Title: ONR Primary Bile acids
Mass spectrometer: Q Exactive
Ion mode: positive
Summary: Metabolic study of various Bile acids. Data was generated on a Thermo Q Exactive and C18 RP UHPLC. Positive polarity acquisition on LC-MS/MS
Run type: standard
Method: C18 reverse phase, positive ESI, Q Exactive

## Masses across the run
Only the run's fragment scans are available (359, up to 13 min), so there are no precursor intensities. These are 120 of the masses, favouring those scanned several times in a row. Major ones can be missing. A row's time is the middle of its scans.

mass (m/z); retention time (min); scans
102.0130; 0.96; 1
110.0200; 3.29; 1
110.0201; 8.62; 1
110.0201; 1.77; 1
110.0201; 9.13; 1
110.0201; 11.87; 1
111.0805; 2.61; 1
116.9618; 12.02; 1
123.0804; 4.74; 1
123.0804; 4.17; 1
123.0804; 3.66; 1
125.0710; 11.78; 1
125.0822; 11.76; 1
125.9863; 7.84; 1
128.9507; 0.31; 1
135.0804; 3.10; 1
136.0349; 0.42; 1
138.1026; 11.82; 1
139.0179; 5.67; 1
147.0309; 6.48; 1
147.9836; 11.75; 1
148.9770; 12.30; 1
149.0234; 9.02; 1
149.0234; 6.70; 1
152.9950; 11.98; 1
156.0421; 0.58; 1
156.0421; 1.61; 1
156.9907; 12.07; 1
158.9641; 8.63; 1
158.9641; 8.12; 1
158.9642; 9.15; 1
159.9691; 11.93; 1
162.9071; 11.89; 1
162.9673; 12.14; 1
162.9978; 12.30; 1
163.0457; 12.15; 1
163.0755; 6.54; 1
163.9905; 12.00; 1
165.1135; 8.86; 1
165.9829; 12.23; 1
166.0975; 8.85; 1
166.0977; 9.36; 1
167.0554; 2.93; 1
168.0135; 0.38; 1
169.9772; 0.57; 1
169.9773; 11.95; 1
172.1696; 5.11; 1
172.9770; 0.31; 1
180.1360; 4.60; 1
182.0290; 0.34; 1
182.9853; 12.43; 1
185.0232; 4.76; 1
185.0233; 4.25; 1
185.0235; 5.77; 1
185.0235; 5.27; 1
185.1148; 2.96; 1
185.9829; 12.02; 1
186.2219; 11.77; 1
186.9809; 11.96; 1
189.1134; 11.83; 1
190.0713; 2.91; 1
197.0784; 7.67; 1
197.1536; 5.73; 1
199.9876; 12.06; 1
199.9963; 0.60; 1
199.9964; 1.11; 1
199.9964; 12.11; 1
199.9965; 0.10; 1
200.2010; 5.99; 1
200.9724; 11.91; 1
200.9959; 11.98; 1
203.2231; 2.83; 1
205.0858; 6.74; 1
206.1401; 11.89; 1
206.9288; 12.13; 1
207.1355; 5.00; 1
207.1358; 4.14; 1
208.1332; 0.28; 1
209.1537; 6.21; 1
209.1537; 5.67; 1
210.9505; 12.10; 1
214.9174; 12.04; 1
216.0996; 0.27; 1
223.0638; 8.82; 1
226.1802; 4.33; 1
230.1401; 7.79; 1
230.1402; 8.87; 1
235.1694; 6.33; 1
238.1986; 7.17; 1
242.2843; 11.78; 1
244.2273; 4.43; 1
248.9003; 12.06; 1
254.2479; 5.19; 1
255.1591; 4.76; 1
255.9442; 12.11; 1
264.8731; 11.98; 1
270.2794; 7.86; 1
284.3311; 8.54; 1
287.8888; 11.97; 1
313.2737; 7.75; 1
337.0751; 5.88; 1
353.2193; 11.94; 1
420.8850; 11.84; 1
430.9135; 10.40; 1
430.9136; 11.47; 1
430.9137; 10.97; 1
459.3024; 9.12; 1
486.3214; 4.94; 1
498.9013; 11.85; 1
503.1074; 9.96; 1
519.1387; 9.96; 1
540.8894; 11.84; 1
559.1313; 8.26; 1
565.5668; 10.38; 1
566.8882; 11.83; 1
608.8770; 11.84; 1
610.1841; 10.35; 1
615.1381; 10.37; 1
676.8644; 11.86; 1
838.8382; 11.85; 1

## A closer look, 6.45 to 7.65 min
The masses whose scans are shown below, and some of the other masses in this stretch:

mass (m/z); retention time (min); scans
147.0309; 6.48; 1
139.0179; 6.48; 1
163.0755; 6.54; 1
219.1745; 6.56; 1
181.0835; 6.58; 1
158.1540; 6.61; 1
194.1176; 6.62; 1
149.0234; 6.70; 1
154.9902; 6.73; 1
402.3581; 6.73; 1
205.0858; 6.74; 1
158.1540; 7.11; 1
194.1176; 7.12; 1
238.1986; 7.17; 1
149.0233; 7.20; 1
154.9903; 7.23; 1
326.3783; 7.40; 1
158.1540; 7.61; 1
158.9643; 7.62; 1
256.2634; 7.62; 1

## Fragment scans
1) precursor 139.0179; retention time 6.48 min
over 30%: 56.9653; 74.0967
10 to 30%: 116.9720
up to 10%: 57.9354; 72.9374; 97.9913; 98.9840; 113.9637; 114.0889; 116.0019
Reads as inorganic or metal-containing ion. Estimated probability 0.80.

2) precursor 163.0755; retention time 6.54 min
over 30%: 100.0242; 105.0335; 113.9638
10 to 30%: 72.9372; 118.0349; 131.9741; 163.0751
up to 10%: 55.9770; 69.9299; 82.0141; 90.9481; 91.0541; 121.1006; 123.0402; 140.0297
Composition C10H11O2+; not identified further. Some main peaks are unassigned, so the spectrum may be mixed.

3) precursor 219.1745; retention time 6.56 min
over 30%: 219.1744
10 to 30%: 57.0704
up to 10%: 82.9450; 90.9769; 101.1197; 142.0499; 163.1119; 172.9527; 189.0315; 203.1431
C15H23O+; most likely C15H22O as [M+H]+. No structure assigned. Estimated probability 0.87.
Structure candidates for C15H22O [M+H]+, most likely first: 0.40 3,5-Di-tert-butylbenzaldehyde, CC(C)(C)c1cc(C=O)cc(C(C)(C)C)c1; 0.60 other

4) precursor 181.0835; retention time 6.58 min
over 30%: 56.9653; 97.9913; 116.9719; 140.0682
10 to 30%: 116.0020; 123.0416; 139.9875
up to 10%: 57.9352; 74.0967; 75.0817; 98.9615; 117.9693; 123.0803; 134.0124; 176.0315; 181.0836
Unassigned.

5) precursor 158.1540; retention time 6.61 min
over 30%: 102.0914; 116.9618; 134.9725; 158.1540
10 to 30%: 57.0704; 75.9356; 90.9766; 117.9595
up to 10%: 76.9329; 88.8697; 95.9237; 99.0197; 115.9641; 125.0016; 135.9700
Fragment formulas: 102.0914 C5H12NO+, 57.0704 C4H9+. C9H20NO+; most likely C9H19NO as [M+H]+. No structure assigned.

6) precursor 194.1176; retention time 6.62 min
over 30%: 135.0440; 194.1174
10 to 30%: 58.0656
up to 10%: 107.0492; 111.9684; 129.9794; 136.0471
Assigned ions: 135.0440 C8H7O2+, 107.0492 C7H7O+, 58.0656 C3H8N+. [M]+ of C11H16NO2; best candidate, uncertain: (4-carboxyphenyl)methyl-trimethylazanium, C[N+](C)(C)Cc1ccc(C(=O)O)cc1. Estimated probability 0.58.
Structure candidates for C11H16NO2 [M]+, most likely first: 0.58 (4-carboxyphenyl)methyl-trimethylazanium, C[N+](C)(C)Cc1ccc(C(=O)O)cc1; 0.06 (3-carboxyphenyl)methyl-trimethylazanium, C[N+](C)(C)Cc1cccc(C(=O)O)c1; 0.36 other

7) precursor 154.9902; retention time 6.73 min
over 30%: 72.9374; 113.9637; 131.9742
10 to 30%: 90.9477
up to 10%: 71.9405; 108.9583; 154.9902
Reads as inorganic or metal-containing ion. Estimated probability 0.80.

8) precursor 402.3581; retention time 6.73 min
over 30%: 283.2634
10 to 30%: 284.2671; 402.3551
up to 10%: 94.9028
Ion formula probably C23H48NO4+. Estimated probability 0.79.

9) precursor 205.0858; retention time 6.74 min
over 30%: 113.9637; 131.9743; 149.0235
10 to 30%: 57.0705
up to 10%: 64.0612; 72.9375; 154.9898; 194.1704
Composition C12H13O3+; not identified further. Some main peaks are unassigned, so the spectrum may be mixed.

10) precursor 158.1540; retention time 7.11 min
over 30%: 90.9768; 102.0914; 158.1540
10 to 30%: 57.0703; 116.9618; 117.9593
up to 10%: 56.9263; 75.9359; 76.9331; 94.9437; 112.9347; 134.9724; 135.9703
C9H20NO+; most likely C9H19NO as [M+H]+. No structure assigned.

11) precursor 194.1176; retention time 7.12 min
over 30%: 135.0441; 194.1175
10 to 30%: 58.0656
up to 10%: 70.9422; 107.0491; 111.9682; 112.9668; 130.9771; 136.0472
[M]+ of C11H16NO2; best candidate, uncertain: (4-carboxyphenyl)methyl-trimethylazanium, C[N+](C)(C)Cc1ccc(C(=O)O)cc1. Estimated probability 0.58.
Structure candidates for C11H16NO2 [M]+, most likely first: 0.58 (4-carboxyphenyl)methyl-trimethylazanium, C[N+](C)(C)Cc1ccc(C(=O)O)cc1; 0.06 (3-carboxyphenyl)methyl-trimethylazanium, C[N+](C)(C)Cc1cccc(C(=O)O)c1; 0.36 other

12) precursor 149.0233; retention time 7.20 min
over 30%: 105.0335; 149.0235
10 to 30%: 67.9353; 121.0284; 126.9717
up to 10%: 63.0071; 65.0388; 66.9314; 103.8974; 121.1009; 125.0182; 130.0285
Assigned product ions: 121.0284 C7H5O2+, 105.0335 C7H5O+, 65.0388 C5H5+. Composition C8H5O3+; not identified further.

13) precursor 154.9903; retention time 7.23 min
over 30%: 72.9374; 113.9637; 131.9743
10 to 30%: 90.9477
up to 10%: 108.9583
Reads as inorganic or metal-containing ion. Estimated probability 0.80.

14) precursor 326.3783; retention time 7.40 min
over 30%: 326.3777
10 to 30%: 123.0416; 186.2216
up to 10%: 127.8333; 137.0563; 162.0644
Composition C22H48N+; not identified further.

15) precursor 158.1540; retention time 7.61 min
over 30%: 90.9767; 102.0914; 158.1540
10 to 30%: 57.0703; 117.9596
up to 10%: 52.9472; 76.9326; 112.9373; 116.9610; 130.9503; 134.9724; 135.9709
C9H20NO+; most likely C9H19NO as [M+H]+. No structure assigned.

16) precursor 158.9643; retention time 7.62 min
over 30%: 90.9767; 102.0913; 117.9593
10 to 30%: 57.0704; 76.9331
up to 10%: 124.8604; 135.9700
Reads as salt cluster ion. This scan alone may not settle the call. Estimated probability 0.78.

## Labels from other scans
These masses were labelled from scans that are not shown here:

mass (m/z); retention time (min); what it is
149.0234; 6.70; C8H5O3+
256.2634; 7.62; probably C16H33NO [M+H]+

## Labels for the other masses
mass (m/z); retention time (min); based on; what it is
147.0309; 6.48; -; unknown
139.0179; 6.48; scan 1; probably an inorganic or metal-containing ion
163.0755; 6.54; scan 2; probably C10H11O2+ (the spectrum may be mixed)
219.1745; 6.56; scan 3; probably C15H22O [M+H]+
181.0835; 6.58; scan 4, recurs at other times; unknown (perhaps background, or a peak's tail)
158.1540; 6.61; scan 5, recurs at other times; probably C9H19NO [M+H]+ (perhaps background, or a peak's tail)
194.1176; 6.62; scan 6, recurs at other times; tentatively (4-carboxyphenyl)methyl-trimethylazanium, C11H16NO2 [M]+, usually a lab contaminant (perhaps background, or a peak's tail)
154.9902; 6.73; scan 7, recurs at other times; probably an inorganic or metal-containing ion (perhaps background, or a peak's tail)
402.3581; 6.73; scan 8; tentatively C23H48NO4+
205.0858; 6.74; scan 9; probably C12H13O3+ (the spectrum may be mixed)
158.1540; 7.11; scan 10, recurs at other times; probably C9H19NO [M+H]+ (perhaps background, or a peak's tail)
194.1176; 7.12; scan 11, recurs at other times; tentatively (4-carboxyphenyl)methyl-trimethylazanium, C11H16NO2 [M]+, usually a lab contaminant (perhaps background, or a peak's tail)
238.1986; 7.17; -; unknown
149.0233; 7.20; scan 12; probably C8H5O3+
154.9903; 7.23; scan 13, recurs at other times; probably an inorganic or metal-containing ion (perhaps background, or a peak's tail)
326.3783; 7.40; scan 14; probably C22H48N+
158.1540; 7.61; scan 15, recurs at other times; probably C9H19NO [M+H]+ (perhaps background, or a peak's tail)
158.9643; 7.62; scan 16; probably a salt cluster ion